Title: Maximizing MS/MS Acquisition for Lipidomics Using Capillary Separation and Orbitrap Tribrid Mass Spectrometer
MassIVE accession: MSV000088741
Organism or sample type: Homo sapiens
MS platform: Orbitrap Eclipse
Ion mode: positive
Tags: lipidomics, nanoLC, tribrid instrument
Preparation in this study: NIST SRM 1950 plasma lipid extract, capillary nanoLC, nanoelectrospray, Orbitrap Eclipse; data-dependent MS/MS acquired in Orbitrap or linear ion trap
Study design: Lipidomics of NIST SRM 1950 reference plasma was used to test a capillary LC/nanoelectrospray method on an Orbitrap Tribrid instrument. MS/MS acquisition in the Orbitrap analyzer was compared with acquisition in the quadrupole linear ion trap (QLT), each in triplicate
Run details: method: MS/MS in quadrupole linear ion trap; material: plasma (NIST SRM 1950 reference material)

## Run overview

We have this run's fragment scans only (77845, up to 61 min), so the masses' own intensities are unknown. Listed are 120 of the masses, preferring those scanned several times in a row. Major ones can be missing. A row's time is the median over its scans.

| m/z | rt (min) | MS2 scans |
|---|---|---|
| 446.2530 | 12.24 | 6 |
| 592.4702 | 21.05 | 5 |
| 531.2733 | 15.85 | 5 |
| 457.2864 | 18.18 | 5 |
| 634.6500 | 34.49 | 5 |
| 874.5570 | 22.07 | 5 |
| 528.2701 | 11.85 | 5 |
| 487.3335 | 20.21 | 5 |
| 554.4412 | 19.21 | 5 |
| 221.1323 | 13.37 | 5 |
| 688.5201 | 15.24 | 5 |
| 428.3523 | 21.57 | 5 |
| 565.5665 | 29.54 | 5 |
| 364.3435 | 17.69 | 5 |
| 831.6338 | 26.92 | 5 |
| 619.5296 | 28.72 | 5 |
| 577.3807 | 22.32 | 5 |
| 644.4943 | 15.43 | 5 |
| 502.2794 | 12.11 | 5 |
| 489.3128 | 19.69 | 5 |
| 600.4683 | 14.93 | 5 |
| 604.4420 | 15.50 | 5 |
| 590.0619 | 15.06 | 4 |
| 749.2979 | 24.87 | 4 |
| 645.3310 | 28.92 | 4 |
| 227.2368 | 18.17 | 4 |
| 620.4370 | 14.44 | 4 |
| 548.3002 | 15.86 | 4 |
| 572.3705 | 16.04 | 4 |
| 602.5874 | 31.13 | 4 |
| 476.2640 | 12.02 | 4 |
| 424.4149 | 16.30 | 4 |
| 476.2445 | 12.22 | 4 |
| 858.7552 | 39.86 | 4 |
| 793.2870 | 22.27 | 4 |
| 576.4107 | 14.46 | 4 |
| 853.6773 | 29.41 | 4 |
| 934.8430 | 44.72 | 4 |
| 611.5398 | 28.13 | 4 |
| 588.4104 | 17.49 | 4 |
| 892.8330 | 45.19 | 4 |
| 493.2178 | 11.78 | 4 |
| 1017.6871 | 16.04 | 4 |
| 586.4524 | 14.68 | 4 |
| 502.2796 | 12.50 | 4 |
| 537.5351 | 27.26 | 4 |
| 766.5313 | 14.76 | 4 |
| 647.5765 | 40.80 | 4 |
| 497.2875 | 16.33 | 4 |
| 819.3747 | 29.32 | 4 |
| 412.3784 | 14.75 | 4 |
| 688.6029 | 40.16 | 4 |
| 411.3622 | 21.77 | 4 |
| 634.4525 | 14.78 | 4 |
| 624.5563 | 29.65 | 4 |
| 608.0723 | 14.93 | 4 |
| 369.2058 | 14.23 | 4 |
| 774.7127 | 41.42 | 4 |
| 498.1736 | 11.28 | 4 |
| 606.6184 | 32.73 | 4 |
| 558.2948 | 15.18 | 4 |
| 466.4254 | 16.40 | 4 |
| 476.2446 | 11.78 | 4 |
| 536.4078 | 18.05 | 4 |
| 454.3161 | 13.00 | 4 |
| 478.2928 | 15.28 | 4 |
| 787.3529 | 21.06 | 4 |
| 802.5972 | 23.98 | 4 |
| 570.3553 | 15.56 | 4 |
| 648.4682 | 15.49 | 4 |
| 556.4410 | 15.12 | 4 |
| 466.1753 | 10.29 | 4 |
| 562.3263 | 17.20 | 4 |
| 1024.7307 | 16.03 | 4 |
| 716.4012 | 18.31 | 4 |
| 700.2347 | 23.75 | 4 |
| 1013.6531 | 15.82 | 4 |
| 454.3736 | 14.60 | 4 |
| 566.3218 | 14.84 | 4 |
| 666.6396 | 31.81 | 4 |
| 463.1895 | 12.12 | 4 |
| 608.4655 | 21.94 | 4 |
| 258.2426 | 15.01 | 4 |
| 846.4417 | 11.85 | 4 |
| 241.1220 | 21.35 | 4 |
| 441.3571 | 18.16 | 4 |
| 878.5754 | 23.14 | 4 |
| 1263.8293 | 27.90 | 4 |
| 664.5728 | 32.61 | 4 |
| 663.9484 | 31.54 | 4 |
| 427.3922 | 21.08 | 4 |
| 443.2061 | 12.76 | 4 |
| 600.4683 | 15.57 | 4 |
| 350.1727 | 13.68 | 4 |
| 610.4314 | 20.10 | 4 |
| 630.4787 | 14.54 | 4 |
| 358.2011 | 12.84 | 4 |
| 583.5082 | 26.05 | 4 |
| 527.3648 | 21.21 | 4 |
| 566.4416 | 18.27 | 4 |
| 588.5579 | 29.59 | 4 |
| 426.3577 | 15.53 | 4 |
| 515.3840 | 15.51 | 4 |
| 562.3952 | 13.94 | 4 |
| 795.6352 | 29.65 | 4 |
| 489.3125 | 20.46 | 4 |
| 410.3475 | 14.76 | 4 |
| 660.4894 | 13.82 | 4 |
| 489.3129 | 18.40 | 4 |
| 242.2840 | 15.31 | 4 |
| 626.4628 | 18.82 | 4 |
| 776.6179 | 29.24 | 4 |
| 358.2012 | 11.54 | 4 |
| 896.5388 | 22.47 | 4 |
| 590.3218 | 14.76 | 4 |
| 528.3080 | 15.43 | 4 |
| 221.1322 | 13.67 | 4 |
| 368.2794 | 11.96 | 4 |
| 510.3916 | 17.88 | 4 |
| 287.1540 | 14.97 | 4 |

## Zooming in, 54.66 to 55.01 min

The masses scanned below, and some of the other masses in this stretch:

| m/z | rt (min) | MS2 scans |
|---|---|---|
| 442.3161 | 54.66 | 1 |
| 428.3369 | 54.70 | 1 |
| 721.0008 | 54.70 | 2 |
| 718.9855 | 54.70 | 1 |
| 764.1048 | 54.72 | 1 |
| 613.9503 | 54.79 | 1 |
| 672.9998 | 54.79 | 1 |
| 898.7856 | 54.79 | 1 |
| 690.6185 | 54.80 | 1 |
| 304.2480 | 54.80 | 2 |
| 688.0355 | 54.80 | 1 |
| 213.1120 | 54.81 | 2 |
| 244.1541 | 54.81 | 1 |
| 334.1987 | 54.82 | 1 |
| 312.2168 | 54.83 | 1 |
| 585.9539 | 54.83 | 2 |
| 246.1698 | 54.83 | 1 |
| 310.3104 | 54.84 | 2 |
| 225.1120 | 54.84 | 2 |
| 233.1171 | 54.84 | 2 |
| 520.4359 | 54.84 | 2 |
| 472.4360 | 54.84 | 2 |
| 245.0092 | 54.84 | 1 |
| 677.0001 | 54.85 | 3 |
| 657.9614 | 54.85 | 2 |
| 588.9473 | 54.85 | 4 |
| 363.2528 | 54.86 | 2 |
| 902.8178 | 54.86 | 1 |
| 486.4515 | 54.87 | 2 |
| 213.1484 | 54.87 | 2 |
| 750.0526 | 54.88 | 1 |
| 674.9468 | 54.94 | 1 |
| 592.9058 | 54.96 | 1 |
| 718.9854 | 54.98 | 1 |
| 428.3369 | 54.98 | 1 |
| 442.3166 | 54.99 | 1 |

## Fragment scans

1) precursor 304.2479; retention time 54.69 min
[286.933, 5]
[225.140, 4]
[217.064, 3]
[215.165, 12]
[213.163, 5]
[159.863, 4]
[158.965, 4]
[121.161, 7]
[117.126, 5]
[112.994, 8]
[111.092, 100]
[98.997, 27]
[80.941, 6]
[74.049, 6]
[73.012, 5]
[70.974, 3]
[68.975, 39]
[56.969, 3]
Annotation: Tentative composition C16H34NO4+. Another ion of the same compound would help confirm this. Much of the strong signal is not assigned to this ion.

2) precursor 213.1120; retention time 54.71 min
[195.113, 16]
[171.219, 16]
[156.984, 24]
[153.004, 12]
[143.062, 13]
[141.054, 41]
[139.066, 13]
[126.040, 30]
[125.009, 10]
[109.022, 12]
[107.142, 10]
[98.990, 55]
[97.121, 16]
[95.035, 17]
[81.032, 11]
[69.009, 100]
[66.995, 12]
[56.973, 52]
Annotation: No annotation.

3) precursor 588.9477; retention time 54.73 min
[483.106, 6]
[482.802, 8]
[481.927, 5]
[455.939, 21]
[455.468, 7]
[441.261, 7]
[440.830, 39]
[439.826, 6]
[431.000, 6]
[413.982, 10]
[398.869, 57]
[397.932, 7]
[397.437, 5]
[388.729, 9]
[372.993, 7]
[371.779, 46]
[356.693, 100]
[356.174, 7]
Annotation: Reads as inorganic or metal-containing ion. Estimated probability 0.65.

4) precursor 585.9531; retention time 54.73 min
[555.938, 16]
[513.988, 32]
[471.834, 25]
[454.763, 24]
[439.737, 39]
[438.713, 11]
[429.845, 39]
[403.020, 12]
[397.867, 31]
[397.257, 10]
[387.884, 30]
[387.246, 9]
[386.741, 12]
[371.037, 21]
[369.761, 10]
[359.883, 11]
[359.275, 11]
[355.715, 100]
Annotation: Reads as inorganic or metal-containing ion. Estimated probability 0.65.

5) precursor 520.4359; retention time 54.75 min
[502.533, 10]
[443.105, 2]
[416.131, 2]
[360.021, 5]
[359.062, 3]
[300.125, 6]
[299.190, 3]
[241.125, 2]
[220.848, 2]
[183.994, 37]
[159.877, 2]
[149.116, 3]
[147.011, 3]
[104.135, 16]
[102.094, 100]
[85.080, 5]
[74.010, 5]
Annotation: Tentative composition C32H58NO4+. Much of the strong signal is not assigned to this ion.

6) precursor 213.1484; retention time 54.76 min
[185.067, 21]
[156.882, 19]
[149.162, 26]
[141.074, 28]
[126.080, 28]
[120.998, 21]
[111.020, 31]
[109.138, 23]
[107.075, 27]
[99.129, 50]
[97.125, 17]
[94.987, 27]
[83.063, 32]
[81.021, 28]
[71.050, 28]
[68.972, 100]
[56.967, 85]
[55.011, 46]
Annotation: Not annotated.

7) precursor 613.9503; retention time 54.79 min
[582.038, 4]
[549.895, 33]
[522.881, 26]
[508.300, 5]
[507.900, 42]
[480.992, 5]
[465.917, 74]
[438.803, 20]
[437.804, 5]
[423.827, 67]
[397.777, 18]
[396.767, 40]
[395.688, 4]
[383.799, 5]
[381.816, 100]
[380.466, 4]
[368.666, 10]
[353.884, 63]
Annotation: Reads as inorganic or metal-containing ion. Estimated probability 0.65.

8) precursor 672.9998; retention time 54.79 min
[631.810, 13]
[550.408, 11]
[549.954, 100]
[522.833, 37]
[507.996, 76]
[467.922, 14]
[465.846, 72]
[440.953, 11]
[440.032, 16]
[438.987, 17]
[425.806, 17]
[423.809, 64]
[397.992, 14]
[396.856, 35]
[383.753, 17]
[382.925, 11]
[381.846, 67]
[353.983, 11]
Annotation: Reads as inorganic or metal-containing ion. Estimated probability 0.65.

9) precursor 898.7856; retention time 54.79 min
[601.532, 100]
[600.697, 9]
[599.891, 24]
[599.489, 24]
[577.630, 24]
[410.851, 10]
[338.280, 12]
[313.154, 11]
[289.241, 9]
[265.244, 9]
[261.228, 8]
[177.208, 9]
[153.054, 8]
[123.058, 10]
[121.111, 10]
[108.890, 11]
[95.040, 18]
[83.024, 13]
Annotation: Tentative composition C57H104NO6+.

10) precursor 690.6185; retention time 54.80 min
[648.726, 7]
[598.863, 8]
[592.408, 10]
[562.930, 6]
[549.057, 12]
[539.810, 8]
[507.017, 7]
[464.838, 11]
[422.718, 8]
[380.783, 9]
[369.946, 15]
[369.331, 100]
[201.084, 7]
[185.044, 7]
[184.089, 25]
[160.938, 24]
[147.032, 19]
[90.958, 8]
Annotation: Tentative composition C47H80NO2+. A better scan would help confirm this. Much of the strong signal is not assigned to this ion.

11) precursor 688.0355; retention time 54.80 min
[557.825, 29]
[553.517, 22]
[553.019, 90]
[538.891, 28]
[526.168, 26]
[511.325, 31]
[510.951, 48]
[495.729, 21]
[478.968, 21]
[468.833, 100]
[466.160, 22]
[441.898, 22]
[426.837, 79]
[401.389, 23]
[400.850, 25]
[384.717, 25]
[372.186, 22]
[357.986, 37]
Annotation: Reads as inorganic or metal-containing ion. Estimated probability 0.65.

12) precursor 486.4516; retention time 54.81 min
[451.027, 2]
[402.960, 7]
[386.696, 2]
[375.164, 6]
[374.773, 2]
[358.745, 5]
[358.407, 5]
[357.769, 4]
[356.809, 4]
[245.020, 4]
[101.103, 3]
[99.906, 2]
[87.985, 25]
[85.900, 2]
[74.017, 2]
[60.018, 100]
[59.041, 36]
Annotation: Tentative composition C29H60NO4+. Much of the strong signal is not assigned to this ion.

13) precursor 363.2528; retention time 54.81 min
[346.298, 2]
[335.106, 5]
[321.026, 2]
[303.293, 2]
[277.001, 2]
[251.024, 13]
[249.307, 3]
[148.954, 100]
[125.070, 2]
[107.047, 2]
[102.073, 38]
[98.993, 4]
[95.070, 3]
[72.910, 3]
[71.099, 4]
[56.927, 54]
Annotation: Tentative composition C22H35O4+. Much of the strong signal is not assigned to this ion.

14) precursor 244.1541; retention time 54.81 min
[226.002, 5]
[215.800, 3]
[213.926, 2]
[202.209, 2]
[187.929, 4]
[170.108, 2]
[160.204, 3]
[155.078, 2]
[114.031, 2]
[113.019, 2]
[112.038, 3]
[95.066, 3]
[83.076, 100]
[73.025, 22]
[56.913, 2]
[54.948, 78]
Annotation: Tentative composition C12H22NO4+. Much of the strong signal is not assigned to this ion.

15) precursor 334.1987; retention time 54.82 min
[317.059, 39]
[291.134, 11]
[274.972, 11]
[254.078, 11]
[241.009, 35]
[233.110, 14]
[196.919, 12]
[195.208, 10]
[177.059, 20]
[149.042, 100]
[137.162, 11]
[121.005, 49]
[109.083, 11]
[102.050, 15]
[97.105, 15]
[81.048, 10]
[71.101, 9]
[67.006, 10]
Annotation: Tentative composition C17H29NNaO4+. Another ion of the same compound would help confirm this. Much of the strong signal is not assigned to this ion.

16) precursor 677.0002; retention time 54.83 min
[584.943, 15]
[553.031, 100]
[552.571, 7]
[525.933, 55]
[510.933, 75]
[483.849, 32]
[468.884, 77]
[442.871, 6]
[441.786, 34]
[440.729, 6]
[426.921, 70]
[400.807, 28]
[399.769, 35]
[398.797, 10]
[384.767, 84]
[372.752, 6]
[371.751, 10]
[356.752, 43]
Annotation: Reads as inorganic or metal-containing ion. Estimated probability 0.65.

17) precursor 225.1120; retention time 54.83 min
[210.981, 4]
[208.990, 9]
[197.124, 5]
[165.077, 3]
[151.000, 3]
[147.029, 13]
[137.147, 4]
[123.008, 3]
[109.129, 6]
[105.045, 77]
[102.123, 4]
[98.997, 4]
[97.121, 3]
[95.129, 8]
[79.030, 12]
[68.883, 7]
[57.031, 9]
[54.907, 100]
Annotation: Composition C12H17O4+; not identified further. A better scan would help confirm this.

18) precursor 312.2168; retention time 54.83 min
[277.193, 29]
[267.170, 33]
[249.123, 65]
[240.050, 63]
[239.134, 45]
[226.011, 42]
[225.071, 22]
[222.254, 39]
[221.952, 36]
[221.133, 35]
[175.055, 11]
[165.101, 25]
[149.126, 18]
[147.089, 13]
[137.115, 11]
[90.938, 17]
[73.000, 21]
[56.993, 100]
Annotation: Tentative composition C17H30NO4+. Much of the strong signal is not assigned to this ion.

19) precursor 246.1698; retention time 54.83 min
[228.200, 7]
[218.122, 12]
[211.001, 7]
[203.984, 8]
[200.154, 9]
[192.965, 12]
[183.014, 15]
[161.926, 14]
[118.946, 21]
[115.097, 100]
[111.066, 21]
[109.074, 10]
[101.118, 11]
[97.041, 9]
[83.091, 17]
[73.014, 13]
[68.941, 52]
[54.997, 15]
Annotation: Tentative composition C12H24NO4+. A better scan would help confirm this.

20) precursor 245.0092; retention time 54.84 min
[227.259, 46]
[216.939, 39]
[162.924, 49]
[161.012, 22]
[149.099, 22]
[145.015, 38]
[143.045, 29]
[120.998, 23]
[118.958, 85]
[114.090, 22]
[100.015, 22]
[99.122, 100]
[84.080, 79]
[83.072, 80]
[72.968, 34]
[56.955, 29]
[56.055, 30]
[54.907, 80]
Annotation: No confident match or formula.

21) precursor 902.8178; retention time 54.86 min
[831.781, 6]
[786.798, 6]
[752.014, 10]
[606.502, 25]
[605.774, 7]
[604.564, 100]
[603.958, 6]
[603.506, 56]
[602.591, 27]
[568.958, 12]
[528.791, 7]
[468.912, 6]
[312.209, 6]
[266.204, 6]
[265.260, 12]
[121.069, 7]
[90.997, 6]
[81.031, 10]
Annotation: Composition C57H108NO6+; not identified further.

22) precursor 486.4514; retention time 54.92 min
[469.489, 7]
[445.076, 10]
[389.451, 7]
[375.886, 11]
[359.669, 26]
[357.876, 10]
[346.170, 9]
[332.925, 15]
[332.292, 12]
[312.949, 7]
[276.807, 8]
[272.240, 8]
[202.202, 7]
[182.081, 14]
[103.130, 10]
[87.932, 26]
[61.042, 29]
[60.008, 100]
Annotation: Tentative composition C29H60NO4+.

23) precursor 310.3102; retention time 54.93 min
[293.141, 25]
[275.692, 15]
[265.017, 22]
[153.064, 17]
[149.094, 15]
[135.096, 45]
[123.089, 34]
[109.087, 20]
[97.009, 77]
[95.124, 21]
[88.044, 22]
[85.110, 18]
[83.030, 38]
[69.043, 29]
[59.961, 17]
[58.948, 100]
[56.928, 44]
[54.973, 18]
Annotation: Tentative composition C20H40NO+. Much of the strong signal is not assigned to this ion.

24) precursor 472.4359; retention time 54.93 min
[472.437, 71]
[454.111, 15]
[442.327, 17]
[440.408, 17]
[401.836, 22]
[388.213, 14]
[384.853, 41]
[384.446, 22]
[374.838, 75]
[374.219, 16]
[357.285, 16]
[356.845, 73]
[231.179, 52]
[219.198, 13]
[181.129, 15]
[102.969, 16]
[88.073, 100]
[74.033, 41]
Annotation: Tentative composition C28H58NO4+. Much of the strong signal is not assigned to this ion.

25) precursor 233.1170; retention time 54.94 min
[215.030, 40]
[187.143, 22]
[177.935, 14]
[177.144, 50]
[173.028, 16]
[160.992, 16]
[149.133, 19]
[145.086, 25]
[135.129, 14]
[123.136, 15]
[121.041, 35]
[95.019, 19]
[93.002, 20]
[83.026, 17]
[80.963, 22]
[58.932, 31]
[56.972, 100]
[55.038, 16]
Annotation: Unknown.

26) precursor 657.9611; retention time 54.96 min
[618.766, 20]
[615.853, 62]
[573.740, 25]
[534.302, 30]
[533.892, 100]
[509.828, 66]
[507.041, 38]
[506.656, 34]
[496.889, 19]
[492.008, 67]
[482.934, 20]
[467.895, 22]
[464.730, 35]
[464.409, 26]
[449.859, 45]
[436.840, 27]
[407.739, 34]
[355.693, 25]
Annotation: Reads as inorganic or metal-containing ion. Estimated probability 0.65.

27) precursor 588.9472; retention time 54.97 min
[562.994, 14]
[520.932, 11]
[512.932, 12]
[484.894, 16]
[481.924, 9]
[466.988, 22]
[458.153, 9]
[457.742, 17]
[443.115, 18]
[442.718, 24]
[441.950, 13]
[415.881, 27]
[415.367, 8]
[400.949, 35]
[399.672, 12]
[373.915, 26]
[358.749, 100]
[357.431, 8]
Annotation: Reads as inorganic or metal-containing ion. Estimated probability 0.65.

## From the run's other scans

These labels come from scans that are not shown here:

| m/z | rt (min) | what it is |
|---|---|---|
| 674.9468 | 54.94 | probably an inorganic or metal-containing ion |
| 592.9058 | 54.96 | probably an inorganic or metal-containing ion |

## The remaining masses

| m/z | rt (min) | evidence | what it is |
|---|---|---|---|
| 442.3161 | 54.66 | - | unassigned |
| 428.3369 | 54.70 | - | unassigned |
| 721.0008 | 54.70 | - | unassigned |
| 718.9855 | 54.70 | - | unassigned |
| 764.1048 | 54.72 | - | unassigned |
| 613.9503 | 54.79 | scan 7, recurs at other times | probably an inorganic or metal-containing ion (perhaps background, or a peak's tail) |
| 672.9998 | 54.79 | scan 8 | probably an inorganic or metal-containing ion |
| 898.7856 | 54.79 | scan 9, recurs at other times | tentatively C57H104NO6+ (perhaps background, or a peak's tail) |
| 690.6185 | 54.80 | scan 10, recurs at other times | tentatively C47H80NO2+ (the spectrum may be mixed) (perhaps background, or a peak's tail) |
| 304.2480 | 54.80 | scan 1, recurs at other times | tentatively C16H34NO4+ (the spectrum may be mixed) (perhaps background, or a peak's tail) |
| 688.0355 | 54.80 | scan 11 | probably an inorganic or metal-containing ion |
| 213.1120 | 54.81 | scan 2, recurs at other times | unassigned (perhaps background, or a peak's tail) |
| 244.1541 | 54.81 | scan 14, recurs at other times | tentatively C12H22NO4+ (the spectrum may be mixed) (perhaps background, or a peak's tail) |
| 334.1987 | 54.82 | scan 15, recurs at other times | tentatively C17H29NNaO4+ (the spectrum may be mixed) (perhaps background, or a peak's tail) |
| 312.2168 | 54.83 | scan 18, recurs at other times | tentatively C17H30NO4+ (the spectrum may be mixed) (perhaps background, or a peak's tail) |
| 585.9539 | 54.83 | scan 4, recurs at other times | probably an inorganic or metal-containing ion (perhaps background, or a peak's tail) |
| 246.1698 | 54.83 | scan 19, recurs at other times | tentatively C12H24NO4+ (perhaps background, or a peak's tail) |
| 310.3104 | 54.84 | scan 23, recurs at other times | tentatively C20H40NO+ (the spectrum may be mixed) (perhaps background, or a peak's tail) |
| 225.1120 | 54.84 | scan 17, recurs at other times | probably C12H17O4+ (perhaps background, or a peak's tail) |
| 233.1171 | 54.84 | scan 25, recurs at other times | unassigned (perhaps background, or a peak's tail) |
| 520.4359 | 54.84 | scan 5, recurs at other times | tentatively C32H58NO4+ (the spectrum may be mixed) (perhaps background, or a peak's tail) |
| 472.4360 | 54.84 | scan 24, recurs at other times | tentatively C28H58NO4+ (the spectrum may be mixed) (perhaps background, or a peak's tail) |
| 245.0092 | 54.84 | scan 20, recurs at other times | unassigned (perhaps background, or a peak's tail) |
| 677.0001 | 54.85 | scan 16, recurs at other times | probably an inorganic or metal-containing ion (perhaps background, or a peak's tail) |
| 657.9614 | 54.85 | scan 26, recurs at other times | probably an inorganic or metal-containing ion (perhaps background, or a peak's tail) |
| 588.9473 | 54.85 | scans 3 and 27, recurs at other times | probably an inorganic or metal-containing ion (perhaps background, or a peak's tail) |
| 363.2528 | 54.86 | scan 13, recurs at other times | tentatively C22H35O4+ (the spectrum may be mixed) (perhaps background, or a peak's tail) |
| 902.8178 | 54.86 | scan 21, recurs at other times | probably C57H108NO6+ (perhaps background, or a peak's tail) |
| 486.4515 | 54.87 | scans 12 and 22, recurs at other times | tentatively C29H60NO4+ (the spectrum may be mixed) (perhaps background, or a peak's tail) |
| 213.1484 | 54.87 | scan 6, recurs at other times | unassigned (perhaps background, or a peak's tail) |
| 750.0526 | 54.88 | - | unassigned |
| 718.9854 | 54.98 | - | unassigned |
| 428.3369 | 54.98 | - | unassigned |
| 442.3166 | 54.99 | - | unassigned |